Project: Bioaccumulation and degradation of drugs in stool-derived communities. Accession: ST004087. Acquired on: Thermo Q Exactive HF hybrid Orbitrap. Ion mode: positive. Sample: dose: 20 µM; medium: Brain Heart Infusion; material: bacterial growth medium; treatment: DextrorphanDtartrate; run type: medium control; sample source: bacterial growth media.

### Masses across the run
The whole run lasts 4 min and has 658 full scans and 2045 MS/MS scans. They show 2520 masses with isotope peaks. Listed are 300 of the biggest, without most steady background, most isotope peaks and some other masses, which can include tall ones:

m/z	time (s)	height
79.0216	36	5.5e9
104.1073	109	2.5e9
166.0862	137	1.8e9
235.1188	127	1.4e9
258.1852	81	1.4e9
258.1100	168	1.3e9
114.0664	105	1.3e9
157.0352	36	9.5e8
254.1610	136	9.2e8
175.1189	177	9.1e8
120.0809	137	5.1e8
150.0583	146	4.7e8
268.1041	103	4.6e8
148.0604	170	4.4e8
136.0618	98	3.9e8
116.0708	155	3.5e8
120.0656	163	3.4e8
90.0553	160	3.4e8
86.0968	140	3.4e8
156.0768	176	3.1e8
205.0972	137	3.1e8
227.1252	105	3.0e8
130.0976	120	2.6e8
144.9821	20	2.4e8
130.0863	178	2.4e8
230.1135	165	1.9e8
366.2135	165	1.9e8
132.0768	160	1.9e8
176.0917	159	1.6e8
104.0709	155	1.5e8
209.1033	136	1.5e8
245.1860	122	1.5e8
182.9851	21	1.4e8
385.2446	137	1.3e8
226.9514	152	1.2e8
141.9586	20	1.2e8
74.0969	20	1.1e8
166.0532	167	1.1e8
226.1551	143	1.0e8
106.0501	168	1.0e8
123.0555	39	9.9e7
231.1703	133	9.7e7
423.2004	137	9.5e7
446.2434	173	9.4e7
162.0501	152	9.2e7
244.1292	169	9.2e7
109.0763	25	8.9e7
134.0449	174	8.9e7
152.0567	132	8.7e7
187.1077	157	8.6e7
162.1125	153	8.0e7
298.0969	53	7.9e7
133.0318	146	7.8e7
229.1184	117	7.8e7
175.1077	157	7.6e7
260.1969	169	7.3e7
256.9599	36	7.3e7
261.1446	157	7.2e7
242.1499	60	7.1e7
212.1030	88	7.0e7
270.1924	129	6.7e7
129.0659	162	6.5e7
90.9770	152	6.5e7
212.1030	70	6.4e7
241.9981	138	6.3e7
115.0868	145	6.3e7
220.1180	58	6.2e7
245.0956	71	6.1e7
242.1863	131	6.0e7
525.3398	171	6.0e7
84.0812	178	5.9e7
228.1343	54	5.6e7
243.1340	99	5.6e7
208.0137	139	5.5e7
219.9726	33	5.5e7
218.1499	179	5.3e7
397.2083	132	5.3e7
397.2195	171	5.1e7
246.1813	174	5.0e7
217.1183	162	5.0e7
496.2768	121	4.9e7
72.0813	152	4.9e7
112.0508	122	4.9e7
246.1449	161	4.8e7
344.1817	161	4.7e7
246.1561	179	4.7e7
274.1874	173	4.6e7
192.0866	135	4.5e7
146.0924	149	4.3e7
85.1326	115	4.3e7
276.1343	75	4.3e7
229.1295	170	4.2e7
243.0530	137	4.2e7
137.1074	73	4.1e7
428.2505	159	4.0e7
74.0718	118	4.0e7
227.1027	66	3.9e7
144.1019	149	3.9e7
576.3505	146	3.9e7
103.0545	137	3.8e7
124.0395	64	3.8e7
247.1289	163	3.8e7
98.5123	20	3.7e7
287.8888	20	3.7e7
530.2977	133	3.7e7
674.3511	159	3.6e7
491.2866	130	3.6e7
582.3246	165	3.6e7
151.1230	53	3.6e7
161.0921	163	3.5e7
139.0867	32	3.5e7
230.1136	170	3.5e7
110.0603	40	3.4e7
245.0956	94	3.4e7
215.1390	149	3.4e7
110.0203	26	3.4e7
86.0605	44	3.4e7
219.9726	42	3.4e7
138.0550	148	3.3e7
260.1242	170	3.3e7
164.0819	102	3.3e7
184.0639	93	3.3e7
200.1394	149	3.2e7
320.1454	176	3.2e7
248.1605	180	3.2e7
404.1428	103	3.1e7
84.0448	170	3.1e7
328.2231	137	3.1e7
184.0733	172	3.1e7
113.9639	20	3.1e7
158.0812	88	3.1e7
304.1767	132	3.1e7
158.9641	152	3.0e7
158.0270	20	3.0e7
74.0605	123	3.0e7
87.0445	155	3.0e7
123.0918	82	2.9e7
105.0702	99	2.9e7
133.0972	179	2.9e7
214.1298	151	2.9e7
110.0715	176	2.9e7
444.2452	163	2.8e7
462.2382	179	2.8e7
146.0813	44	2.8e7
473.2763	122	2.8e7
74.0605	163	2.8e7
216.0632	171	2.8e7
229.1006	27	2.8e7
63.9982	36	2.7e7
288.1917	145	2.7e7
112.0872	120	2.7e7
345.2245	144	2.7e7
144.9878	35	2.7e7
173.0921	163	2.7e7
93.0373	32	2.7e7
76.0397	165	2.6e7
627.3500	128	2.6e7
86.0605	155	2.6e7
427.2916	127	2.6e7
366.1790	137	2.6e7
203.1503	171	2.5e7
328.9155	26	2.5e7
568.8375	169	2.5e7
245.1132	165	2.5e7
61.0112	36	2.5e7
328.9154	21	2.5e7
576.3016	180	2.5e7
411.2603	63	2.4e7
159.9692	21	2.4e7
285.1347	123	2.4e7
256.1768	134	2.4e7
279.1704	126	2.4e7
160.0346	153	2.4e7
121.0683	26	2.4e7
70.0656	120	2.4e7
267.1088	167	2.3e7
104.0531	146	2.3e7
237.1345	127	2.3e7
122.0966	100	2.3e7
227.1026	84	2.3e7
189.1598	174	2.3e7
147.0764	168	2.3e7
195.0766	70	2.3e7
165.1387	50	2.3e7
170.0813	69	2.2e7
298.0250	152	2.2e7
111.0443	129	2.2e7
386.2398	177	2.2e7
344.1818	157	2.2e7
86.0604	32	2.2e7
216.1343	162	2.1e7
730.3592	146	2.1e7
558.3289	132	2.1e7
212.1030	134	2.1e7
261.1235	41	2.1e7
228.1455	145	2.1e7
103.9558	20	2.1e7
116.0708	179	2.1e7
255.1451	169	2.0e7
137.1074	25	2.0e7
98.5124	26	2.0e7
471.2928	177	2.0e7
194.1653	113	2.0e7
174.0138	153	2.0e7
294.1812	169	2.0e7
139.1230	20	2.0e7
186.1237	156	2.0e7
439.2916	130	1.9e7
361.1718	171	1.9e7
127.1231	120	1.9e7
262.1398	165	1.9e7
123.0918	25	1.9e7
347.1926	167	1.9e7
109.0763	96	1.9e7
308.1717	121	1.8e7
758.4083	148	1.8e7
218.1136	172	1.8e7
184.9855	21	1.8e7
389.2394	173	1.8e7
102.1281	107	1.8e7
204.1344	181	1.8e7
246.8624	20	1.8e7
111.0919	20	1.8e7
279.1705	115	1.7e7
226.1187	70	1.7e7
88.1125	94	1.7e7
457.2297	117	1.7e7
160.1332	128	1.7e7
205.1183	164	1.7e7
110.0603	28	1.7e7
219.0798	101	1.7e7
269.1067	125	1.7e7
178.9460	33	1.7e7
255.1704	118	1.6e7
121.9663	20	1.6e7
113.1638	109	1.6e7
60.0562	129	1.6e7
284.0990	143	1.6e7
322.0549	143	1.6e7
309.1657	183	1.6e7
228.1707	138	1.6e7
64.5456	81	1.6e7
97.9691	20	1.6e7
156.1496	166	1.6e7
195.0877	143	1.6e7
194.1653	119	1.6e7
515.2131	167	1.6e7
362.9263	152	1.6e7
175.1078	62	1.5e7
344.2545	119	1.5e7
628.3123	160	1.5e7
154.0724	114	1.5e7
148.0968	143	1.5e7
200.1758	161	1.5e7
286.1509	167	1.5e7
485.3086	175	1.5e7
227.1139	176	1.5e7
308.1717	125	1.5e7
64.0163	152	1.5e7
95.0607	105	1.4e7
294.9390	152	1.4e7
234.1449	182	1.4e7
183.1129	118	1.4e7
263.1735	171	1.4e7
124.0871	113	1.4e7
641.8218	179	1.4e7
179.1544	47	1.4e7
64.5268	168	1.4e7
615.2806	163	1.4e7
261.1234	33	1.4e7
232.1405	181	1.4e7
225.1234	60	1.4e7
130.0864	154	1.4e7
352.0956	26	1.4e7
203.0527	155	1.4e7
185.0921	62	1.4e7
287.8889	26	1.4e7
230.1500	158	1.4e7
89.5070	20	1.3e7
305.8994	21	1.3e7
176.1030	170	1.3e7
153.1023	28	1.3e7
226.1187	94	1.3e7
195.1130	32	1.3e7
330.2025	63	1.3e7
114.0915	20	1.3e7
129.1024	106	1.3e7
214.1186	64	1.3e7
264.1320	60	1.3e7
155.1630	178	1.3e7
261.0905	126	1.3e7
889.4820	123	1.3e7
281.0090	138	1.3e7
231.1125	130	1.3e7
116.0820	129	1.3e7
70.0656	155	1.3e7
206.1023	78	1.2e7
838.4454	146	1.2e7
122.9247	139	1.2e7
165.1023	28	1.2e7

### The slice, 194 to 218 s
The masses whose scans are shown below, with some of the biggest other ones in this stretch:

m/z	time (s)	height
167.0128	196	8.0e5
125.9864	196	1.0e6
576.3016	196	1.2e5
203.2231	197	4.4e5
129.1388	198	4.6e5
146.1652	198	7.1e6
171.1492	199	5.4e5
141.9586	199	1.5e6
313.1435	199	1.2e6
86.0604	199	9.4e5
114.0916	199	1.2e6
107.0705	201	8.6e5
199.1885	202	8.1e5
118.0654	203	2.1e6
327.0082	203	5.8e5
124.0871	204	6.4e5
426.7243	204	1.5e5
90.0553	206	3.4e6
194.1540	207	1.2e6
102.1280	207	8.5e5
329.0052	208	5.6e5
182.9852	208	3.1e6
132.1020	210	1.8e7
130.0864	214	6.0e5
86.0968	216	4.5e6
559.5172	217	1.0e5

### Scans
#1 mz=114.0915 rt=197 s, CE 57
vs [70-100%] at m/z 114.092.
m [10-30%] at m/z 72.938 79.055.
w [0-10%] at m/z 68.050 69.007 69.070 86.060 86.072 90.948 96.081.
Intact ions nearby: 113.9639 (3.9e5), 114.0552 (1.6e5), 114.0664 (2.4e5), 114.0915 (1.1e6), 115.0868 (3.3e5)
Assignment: Neutral losses: H2O to 96.081, H2O + NH3 to 79.055, CH3NO to 69.070, C2H6O to 68.050. Assigned ions: 96.081 C6H10N+, 86.060 C4H8NO+, 79.055 C6H7+, 69.070 C5H9+, 68.050 C4H6N+. The ion is C6H12NO+.

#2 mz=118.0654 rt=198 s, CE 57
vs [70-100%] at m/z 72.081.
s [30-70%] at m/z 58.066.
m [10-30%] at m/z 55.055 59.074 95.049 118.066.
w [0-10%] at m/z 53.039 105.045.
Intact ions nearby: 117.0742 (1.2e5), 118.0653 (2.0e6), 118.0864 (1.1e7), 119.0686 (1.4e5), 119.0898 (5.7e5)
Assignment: The ion is C8H8N+. The spectrum may be mixed.

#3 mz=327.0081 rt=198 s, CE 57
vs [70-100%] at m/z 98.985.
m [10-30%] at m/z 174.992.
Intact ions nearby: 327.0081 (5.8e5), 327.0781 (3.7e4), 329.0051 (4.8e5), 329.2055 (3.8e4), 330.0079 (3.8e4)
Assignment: The ion is C9H19Cl3O4P+.

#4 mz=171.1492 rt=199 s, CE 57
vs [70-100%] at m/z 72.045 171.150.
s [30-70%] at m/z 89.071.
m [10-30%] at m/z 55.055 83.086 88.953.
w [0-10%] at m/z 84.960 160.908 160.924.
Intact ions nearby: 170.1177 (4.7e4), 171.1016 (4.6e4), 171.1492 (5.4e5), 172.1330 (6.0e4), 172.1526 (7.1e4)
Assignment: [M+H]+ of C9H18N2O; best candidate, uncertain: 3-Cyclohexyl-1,1-dimethylurea, CN(C)C(=O)NC1CCCCC1.
Structure candidates for C9H18N2O [M+H]+, most likely first:
- 3-Cyclohexyl-1,1-dimethylurea, CN(C)C(=O)NC1CCCCC1 55%
- something else 45%

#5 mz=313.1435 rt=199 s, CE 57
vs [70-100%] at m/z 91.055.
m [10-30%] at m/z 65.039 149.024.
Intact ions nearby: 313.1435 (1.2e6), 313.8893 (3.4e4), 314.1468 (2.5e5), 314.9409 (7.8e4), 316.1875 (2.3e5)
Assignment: Assigned ions: 149.024 C8H5O3+, 91.055 C7H7+, 65.039 C5H5+. [M+H]+ of C19H20O4; probably Benzyl butyl phthalate, CCCCOC(=O)c1ccccc1C(=O)OCc1ccccc1 or a near isomer.

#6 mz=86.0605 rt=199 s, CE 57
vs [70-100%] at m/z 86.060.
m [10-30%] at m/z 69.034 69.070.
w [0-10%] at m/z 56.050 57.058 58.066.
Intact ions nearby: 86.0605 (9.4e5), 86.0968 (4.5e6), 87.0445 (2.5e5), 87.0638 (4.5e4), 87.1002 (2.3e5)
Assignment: Neutral losses: NH3 to 69.034. Assigned ions: 69.034 C4H5O+, 58.066 C3H8N+, 56.050 C3H6N+. C4H8NO+; most likely C4H7NO as [M+H]+. No structure assigned. The spectrum may be mixed.
Structure candidates, most likely first:
- 2-Pyrrolidinone, OC1=NCCC1 as [M+H]+ 12%
- gamma-Aminobutyric acid, NCCCC(=O)O as [M+H-H2O]+ 4%
- something else 84%

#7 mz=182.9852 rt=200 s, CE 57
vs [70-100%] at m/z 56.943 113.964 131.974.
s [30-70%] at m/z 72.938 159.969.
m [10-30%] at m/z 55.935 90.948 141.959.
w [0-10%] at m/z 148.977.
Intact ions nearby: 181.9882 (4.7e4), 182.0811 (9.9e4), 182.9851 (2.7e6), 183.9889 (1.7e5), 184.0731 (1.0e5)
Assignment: Reads as inorganic or metal-containing ion.

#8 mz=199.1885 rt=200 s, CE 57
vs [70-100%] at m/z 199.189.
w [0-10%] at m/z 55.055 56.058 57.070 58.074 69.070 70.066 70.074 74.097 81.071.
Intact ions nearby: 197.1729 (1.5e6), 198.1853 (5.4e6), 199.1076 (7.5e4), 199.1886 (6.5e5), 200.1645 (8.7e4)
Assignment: Likely Azacyclotridecan-2-one, O=C1CCCCCCCCCCCN1 (C12H23NO, [M+H]+). What was isolated is the M+1 isotope of that ion.

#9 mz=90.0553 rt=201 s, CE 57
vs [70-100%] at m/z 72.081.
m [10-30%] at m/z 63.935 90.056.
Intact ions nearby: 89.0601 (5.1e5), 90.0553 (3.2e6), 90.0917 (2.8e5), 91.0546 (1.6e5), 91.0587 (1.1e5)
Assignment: The ion is C3H8NO2+. This scan alone may not settle the call. Some main peaks are unassigned, so the spectrum may be mixed.

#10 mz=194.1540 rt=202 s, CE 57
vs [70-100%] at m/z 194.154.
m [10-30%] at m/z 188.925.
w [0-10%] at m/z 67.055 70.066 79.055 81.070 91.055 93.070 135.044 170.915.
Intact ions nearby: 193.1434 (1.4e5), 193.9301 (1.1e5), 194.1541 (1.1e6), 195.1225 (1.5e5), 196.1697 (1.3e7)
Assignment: Fragments: 81.070 C6H9+, 70.066 C4H8N+, 67.055 C5H7+. The ion is C12H20NO+.

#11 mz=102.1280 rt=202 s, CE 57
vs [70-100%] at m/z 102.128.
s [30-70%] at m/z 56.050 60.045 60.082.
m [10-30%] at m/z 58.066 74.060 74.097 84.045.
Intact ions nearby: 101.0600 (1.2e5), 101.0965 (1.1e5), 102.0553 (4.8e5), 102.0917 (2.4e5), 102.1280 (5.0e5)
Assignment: Neutral losses: C3H6 to 60.082. Fragment formulas: 74.097 C4H12N+, 60.082 C3H10N+, 58.066 C3H8N+. The ion is C6H16N+. The spectrum may be mixed.

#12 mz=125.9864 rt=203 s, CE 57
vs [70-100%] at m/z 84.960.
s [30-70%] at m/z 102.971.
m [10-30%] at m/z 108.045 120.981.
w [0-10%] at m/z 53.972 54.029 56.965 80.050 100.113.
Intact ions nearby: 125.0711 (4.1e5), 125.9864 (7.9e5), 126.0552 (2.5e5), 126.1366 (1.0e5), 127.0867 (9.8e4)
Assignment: Likely calcium adduct ion: CaC3H4NO2+.

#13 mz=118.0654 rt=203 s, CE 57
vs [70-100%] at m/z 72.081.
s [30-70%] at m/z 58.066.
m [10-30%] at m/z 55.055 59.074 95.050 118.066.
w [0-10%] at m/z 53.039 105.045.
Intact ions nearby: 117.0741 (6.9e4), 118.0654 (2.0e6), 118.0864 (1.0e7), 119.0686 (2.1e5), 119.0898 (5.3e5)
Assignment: The ion is C8H8N+. The spectrum may be mixed.

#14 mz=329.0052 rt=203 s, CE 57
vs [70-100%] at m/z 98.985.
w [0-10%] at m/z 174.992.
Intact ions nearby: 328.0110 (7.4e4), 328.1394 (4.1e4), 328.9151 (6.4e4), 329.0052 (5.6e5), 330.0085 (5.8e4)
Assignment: The ion is C9H19Cl3O4P+. What was isolated is the M+2 isotope of that ion.

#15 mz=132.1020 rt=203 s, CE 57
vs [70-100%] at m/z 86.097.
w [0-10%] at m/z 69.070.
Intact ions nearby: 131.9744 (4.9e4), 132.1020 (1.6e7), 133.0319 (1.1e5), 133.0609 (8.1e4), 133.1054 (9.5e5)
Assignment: Neutral losses: CH2O2 to 86.097. C6H14NO2+; most likely C6H13NO2 as [M+H]+. No structure assigned.
Structure candidates for C6H13NO2 [M+H]+, most likely first:
- Leucine, CC(C)CC(N)C(=O)O 34%
- Isoleucine, CCC(C)C(N)C(=O)O 7%
- something else 59%

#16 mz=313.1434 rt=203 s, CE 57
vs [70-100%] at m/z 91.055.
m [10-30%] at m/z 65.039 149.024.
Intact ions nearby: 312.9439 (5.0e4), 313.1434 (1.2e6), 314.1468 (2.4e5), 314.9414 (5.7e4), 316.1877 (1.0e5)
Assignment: [M+H]+ of C19H20O4; probably Benzyl butyl phthalate, CCCCOC(=O)c1ccccc1C(=O)OCc1ccccc1 or a near isomer.

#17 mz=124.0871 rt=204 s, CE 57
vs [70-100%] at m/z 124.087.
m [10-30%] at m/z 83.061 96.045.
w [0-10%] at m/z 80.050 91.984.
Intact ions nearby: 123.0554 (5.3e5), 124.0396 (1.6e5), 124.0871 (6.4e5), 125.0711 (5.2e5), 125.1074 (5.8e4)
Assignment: Ion formula probably C6H10N3+.

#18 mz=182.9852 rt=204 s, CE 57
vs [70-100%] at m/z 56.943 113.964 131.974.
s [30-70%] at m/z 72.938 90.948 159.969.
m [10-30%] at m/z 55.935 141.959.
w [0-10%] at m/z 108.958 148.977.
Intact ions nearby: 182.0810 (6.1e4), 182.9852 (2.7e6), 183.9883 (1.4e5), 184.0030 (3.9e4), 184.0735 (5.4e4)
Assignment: Reads as inorganic or metal-containing ion.

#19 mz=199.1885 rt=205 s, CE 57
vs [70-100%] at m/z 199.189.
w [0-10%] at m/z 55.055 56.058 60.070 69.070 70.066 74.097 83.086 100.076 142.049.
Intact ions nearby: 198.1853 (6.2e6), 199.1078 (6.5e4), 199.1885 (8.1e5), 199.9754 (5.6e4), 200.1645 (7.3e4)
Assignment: [M+H]+ of C12H23NO; best candidate, uncertain: Azacyclotridecan-2-one, O=C1CCCCCCCCCCCN1. What was isolated is the M+1 isotope of that ion.

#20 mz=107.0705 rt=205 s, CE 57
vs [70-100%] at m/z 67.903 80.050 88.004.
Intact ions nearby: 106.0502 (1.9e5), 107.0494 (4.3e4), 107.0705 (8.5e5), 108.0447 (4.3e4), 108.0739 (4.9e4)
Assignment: Ion formula probably C4H11O3+. Possibly formed in the source. Some main peaks are unassigned, so the spectrum may be mixed.

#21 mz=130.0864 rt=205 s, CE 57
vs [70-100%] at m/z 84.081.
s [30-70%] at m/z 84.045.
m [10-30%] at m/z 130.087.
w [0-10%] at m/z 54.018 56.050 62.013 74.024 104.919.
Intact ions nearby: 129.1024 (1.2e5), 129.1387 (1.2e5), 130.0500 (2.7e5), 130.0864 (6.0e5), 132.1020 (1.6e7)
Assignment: Neutral losses: CH2O2 to 84.081, C2H6O to 84.045. [M+H]+ of C6H11NO2; best candidate, uncertain: Pipecolic acid, O=C(O)C1CCCCN1.
Structure candidates for C6H11NO2 [M+H]+, most likely first:
- Pipecolic acid, O=C(O)C1CCCCN1 69%
- something else 31%

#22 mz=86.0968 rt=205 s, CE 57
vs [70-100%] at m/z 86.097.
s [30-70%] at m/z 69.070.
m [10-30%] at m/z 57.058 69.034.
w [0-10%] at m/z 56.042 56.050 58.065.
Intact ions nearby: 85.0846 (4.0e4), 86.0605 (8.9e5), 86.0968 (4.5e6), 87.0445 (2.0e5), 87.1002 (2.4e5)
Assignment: Neutral losses: NH3 to 69.070, C2H4 to 58.065. Fragments: 69.070 C5H9+, 58.065 C3H8N+, 56.050 C3H6N+. C5H12N+; most likely C5H11N as [M+H]+. No structure assigned.
Structure candidates for C5H11N [M+H]+, most likely first:
- pentan-2-imine, CCCC(C)=N 15%
- Piperidine, C1CCNCC1 10%
- something else 75%

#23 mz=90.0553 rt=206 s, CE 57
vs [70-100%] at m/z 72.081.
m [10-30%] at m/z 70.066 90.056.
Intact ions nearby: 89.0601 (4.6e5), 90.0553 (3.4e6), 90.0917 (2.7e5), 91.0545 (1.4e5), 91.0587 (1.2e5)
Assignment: The ion is C3H8NO2+. Some main peaks are unassigned, so the spectrum may be mixed.

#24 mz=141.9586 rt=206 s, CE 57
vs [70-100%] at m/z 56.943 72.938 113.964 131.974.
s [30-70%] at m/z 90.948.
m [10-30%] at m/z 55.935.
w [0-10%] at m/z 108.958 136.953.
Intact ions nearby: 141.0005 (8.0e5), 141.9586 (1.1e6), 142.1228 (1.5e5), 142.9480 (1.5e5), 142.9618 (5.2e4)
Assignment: Reads as inorganic or metal-containing ion.

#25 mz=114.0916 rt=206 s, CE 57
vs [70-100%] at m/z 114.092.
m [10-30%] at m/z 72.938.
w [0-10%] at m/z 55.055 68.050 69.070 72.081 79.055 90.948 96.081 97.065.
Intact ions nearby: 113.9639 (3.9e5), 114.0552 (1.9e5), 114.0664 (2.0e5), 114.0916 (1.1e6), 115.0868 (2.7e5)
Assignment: Neutral losses: H2O to 96.081, H2O + NH3 to 79.055, CH3NO to 69.070, C2H6O to 68.050. Fragment formulas: 96.081 C6H10N+, 79.055 C6H7+, 69.070 C5H9+. [M+H]+ of C6H11NO; best candidate, uncertain: Caprolactam, OC1=NCCCCC1.
Structure candidates, most likely first:
- Caprolactam, OC1=NCCCCC1 as [M+H]+ 66%
- Aminocaproic acid, NCCCCCC(=O)O as [M+H-H2O]+ 4%
- something else 30%

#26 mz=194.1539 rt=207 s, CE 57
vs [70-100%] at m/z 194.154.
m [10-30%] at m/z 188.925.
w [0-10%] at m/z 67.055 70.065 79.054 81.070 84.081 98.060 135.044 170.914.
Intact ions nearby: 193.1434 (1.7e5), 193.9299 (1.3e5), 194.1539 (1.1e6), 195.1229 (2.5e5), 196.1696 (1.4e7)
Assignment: The ion is C12H20NO+.

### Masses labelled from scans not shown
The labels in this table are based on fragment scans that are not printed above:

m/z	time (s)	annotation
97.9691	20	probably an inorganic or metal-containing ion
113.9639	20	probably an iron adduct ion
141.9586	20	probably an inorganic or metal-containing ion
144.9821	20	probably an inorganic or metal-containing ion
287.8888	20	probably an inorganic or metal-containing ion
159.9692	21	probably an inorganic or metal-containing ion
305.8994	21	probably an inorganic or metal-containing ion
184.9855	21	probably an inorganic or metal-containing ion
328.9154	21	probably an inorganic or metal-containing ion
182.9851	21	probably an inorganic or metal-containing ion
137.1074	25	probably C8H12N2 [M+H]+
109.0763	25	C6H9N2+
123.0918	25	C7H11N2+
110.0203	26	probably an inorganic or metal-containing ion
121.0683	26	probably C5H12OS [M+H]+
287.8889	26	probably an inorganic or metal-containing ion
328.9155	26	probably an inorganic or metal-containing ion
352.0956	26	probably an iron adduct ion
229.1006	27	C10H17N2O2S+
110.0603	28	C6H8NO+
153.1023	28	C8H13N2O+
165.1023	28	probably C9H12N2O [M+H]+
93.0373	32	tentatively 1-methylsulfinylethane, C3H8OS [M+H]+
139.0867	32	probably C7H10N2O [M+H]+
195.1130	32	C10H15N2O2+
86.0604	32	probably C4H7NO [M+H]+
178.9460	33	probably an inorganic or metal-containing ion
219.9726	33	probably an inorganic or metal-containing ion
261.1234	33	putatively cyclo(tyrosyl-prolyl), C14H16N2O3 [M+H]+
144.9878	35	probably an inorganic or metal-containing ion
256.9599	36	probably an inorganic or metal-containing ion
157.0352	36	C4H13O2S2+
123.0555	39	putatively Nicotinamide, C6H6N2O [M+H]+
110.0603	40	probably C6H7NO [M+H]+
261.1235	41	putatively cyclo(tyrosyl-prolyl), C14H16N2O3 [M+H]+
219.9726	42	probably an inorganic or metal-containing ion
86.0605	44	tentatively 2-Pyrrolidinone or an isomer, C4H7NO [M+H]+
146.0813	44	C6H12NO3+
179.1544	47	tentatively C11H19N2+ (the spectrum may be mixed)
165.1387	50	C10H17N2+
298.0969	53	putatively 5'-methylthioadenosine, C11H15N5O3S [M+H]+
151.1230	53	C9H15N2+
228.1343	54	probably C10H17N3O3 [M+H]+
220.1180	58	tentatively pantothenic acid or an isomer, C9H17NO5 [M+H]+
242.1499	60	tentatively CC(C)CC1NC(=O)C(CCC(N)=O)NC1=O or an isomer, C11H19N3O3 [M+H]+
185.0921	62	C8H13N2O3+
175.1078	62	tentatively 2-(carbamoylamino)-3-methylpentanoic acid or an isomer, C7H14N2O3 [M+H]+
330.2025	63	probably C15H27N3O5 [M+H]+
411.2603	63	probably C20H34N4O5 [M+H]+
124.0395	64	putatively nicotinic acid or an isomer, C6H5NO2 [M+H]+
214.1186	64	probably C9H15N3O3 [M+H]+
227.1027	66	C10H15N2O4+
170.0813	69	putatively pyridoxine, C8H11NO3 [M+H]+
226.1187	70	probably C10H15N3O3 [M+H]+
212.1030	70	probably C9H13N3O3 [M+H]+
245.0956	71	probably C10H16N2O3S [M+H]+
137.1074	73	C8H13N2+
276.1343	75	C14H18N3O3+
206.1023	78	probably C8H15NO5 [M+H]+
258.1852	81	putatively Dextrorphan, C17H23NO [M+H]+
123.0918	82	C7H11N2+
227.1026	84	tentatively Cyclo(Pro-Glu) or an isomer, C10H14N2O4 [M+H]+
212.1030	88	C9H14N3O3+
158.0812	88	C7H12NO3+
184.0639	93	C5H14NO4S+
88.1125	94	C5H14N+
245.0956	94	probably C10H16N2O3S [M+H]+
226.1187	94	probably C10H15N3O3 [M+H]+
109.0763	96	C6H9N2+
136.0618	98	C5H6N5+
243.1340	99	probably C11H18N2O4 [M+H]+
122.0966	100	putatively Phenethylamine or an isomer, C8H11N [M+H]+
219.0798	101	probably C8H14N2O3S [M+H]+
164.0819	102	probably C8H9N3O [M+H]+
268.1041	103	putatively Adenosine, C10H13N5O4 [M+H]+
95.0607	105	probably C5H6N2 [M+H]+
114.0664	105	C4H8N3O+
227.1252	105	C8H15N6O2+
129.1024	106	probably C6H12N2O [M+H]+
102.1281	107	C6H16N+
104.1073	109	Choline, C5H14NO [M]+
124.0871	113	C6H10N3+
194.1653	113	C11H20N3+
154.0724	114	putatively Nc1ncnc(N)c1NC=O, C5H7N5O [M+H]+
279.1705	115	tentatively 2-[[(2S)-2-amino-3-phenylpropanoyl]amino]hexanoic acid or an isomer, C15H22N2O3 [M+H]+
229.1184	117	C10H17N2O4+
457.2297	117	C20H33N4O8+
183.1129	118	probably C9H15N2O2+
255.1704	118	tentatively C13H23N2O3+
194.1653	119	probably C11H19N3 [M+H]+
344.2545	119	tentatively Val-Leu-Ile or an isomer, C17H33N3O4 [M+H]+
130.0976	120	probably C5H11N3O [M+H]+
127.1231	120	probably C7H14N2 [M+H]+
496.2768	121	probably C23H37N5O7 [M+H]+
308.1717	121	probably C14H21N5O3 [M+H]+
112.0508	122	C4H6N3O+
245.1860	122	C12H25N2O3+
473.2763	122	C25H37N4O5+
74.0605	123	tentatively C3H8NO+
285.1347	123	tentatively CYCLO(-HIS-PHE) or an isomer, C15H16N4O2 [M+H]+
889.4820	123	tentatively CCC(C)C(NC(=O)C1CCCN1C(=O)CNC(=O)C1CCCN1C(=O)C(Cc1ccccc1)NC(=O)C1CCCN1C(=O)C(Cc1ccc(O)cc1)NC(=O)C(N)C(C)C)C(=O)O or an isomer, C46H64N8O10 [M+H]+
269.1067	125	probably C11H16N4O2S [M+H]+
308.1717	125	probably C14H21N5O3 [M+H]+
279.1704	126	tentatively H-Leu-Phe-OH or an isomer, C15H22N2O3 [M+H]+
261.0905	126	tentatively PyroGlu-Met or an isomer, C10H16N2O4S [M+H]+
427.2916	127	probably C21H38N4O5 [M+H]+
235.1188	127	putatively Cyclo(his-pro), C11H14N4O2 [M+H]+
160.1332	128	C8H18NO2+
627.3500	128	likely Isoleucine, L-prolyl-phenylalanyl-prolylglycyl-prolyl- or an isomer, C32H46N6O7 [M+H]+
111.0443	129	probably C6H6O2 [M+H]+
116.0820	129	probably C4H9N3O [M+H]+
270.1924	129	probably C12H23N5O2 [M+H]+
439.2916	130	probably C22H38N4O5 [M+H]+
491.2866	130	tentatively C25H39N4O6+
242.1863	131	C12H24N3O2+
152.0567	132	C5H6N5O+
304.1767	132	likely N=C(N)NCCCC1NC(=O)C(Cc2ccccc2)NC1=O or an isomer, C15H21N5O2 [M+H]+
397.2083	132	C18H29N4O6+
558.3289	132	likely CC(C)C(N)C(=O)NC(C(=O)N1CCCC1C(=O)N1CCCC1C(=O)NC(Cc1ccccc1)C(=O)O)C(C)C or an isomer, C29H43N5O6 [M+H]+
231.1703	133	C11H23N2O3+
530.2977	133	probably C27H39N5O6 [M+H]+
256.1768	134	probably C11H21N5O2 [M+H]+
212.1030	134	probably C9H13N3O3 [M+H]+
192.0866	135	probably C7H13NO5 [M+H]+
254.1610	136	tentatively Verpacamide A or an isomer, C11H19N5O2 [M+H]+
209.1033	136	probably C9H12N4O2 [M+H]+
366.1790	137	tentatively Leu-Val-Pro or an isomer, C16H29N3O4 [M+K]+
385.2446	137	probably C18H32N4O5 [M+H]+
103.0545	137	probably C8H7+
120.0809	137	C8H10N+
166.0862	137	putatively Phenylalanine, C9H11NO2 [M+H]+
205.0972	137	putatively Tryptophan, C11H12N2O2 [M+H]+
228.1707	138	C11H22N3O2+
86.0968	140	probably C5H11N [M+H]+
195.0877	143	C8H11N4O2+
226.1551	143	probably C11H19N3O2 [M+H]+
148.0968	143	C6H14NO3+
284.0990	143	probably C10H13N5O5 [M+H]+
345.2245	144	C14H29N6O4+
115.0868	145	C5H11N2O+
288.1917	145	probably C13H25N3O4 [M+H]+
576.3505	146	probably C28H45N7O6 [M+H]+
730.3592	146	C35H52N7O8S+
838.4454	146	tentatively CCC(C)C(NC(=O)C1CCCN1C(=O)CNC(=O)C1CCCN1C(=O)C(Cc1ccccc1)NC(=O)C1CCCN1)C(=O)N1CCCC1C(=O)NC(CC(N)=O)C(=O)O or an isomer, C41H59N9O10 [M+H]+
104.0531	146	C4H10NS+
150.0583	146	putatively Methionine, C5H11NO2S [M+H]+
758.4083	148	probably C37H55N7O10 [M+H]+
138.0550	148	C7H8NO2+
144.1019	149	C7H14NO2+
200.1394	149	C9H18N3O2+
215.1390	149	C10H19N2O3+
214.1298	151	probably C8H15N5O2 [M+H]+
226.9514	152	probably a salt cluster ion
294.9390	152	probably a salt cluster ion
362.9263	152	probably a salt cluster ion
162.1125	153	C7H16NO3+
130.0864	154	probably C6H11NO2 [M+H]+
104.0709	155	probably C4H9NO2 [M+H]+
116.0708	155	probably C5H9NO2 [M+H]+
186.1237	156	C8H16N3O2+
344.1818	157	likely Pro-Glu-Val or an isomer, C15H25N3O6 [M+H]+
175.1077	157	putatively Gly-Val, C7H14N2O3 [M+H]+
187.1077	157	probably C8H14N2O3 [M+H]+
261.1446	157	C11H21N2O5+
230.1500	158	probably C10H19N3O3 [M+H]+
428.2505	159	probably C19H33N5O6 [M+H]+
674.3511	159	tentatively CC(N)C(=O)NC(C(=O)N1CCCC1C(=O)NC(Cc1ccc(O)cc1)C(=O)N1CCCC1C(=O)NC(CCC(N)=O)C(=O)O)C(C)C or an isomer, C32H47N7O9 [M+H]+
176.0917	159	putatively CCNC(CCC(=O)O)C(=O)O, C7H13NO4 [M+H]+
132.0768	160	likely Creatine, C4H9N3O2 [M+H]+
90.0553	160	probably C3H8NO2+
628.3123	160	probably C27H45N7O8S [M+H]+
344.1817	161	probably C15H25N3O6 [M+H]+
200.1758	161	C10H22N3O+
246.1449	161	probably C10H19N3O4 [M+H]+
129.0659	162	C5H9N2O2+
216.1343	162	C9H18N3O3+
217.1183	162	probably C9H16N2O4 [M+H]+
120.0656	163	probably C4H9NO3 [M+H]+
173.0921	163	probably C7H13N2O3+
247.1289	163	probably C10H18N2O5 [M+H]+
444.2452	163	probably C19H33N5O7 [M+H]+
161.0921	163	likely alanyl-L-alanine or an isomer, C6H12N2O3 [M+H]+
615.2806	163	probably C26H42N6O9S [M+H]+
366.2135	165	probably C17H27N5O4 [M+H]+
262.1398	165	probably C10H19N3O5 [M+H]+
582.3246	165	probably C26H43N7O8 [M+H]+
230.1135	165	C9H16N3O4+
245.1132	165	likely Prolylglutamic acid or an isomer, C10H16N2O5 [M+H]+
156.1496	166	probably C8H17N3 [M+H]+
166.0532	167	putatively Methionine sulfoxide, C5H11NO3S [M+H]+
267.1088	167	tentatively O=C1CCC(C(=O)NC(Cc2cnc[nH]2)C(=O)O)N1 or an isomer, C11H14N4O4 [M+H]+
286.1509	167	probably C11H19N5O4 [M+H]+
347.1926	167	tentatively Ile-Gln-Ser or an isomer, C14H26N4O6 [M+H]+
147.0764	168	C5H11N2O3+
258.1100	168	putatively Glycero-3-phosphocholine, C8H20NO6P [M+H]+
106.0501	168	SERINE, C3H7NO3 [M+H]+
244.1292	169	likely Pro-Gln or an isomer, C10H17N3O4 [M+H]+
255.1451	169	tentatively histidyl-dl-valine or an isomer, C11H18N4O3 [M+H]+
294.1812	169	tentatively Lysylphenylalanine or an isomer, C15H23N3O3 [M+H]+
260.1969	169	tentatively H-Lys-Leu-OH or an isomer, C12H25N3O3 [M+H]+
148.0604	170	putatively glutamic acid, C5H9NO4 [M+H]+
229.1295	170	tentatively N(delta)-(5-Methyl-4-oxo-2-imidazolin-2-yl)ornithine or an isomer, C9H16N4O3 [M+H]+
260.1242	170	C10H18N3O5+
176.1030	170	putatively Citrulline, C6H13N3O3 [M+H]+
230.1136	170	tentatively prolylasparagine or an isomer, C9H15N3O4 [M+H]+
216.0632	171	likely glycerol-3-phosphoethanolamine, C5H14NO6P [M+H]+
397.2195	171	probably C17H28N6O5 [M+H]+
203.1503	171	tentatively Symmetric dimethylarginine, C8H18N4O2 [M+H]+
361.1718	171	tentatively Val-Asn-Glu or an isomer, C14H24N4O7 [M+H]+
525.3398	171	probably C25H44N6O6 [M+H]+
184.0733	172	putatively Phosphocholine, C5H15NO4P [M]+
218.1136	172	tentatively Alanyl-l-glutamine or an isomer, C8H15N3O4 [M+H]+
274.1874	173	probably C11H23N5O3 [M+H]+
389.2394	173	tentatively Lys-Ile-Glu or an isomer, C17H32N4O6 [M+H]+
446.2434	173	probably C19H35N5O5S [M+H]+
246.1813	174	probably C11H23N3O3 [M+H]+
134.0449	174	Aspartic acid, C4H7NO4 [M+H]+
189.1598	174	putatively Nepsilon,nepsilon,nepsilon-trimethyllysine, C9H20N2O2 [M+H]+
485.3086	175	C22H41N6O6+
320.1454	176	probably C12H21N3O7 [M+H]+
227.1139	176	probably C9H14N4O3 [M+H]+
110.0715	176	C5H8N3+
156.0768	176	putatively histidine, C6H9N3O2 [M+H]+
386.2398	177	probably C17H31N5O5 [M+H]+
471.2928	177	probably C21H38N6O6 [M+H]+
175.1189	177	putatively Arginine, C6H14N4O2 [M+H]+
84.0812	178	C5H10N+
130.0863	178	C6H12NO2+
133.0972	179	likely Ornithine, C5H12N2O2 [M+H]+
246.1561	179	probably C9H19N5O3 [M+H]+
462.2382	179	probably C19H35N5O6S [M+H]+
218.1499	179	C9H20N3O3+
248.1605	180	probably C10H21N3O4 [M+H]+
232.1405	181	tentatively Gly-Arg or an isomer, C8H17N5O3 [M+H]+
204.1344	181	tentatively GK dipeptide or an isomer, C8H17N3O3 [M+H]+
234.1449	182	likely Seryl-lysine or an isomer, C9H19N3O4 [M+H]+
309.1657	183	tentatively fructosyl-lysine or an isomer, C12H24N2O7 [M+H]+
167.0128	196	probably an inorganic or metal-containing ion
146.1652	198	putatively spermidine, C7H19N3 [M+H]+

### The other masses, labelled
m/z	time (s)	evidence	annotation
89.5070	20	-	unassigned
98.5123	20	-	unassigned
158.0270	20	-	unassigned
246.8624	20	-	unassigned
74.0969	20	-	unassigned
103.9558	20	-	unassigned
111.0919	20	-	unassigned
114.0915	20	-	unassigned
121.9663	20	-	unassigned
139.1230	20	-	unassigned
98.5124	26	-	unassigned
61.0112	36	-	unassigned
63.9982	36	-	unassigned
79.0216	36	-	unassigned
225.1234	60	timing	probably [M+H-NH3]+ of the molecule that gives 242.1499 (tentatively CC(C)CC1NC(=O)C(CCC(N)=O)NC1=O or an isomer)
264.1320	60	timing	probably [M+Na]+ of the molecule that gives 242.1499 (tentatively CC(C)CC1NC(=O)C(CCC(N)=O)NC1=O or an isomer)
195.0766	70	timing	probably [M+H-NH3]+ of the molecule that gives 212.1030 (C9H13N3O3)
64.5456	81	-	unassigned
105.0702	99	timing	probably [M+H-NH3]+ of the molecule that gives 122.0966 (putatively Phenethylamine or an isomer)
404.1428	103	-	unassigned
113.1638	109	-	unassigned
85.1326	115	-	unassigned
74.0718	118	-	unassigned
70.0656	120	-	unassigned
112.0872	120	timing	probably [M+H-H2O]+ of the molecule that gives 130.0976 (C5H11N3O)
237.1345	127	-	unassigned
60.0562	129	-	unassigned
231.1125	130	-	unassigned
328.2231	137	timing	probably [M+H]+ of the molecule that gives 366.1790 (tentatively Leu-Val-Pro or an isomer)
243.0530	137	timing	probably [M+K]+ of the molecule that gives 205.0972 (putatively Tryptophan)
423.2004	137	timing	probably [M+K]+ of the molecule that gives 385.2446 (C18H32N4O5)
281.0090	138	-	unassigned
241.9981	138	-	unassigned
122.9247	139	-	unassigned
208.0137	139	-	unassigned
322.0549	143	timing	probably [M+K]+ of the molecule that gives 284.0990 (C10H13N5O5)
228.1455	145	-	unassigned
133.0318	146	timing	probably [M+H-NH3]+ of the molecule that gives 150.0583 (putatively Methionine)
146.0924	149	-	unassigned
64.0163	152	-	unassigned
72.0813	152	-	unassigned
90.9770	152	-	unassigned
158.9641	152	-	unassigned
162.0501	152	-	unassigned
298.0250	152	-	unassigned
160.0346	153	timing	probably [M+2Na-H]+ of the molecule that gives 116.0708 (C5H9NO2)
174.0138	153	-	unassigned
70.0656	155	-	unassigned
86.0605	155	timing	probably [M+H-H2O]+ of the molecule that gives 104.0709 (C4H9NO2)
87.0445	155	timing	probably [M+H-NH3]+ of the molecule that gives 104.0709 (C4H9NO2)
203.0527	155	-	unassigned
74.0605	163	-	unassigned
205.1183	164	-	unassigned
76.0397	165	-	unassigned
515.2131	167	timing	probably [2M+H]+ of the molecule that gives 258.1100 (putatively Glycero-3-phosphocholine)
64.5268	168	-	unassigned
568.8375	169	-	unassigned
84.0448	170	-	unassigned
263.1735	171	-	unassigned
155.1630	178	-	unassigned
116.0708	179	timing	probably [M+H-NH3]+ of the molecule that gives 133.0972 (likely Ornithine)
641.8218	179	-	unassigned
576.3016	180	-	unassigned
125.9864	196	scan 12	probably a calcium adduct ion
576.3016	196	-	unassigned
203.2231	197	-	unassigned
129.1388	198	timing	probably [M+H-NH3]+ of the molecule that gives 146.1652 (putatively spermidine)
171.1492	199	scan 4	tentatively 3-Cyclohexyl-1,1-dimethylurea, C9H18N2O [M+H]+
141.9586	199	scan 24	probably an inorganic or metal-containing ion
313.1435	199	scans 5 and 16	likely Benzyl butyl phthalate or an isomer, C19H20O4 [M+H]+, usually a lab contaminant
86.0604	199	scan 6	probably C4H7NO [M+H]+ (the spectrum may be mixed)
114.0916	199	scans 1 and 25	tentatively Caprolactam, C6H11NO [M+H]+, usually a lab contaminant
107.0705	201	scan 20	tentatively C4H11O3+ (the spectrum may be mixed)
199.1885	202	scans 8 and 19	perhaps an isotope peak of C12H24NO+
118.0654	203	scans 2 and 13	probably C8H8N+ (the spectrum may be mixed)
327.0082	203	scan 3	probably C9H19Cl3O4P+
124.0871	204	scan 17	tentatively C6H10N3+
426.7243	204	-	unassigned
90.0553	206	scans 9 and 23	probably C3H8NO2+ (the spectrum may be mixed)
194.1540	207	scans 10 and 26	probably C12H20NO+
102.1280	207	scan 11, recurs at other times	probably C6H16N+ (the spectrum may be mixed) (perhaps background, or a peak's tail)
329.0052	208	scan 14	perhaps an isotope peak of C9H19Cl3O4P+
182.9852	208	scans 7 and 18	probably an inorganic or metal-containing ion
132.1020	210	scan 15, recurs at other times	probably C6H13NO2 [M+H]+ (perhaps background, or a peak's tail)
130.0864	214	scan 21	tentatively Pipecolic acid, C6H11NO2 [M+H]+
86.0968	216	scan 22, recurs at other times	probably C5H11N [M+H]+ (perhaps background, or a peak's tail)
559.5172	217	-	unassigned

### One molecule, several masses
- At 60 s, 3 masses probably come from one molecule, tentatively CC(C)CC1NC(=O)C(CCC(N)=O)NC1=O or an isomer (C11H19N3O3): 242.1499 [M+H]+, 264.1320 [M+Na]+ and 225.1234 [M+H-NH3]+.
- At 70 s, 2 masses probably come from one molecule, C9H13N3O3: 212.1030 [M+H]+ and 195.0766 [M+H-NH3]+.
- At 100 s, 2 masses probably come from one molecule, putatively Phenethylamine or an isomer (C8H11N): 122.0966 [M+H]+ and 105.0702 [M+H-NH3]+.
- At 120 s, 2 masses probably come from one molecule, C5H11N3O: 130.0976 [M+H]+ and 112.0872 [M+H-H2O]+.
- At 137 s, 2 masses probably come from one molecule, tentatively Leu-Val-Pro or an isomer (C16H29N3O4): 366.1790 [M+K]+ and 328.2231 [M+H]+.
- At 137 s, 2 masses probably come from one molecule, C18H32N4O5: 385.2446 [M+H]+ and 423.2004 [M+K]+.
- At 137 s, 2 masses probably come from one molecule, putatively Tryptophan (C11H12N2O2): 205.0972 [M+H]+ and 243.0530 [M+K]+.
- At 143 s, 2 masses probably come from one molecule, C10H13N5O5: 284.0990 [M+H]+ and 322.0549 [M+K]+.
- At 146 s, 2 masses probably come from one molecule, putatively Methionine (C5H11NO2S): 150.0583 [M+H]+ and 133.0318 [M+H-NH3]+.
- At 155 s, 2 masses probably come from one molecule, C5H9NO2: 116.0708 [M+H]+ and 160.0346 [M+2Na-H]+.
- At 155 s, 3 masses probably come from one molecule, C4H9NO2: 104.0709 [M+H]+, 86.0605 [M+H-H2O]+ and 87.0445 [M+H-NH3]+.
- At 168 s, 2 masses probably come from one molecule, putatively Glycero-3-phosphocholine (C8H20NO6P): 258.1100 [M+H]+ and 515.2131 [2M+H]+.
- At 179 s, 2 masses probably come from one molecule, likely Ornithine (C5H12N2O2): 133.0972 [M+H]+ and 116.0708 [M+H-NH3]+.
- At 198 s, 2 masses probably come from one molecule, putatively spermidine (C7H19N3): 146.1652 [M+H]+ and 129.1388 [M+H-NH3]+.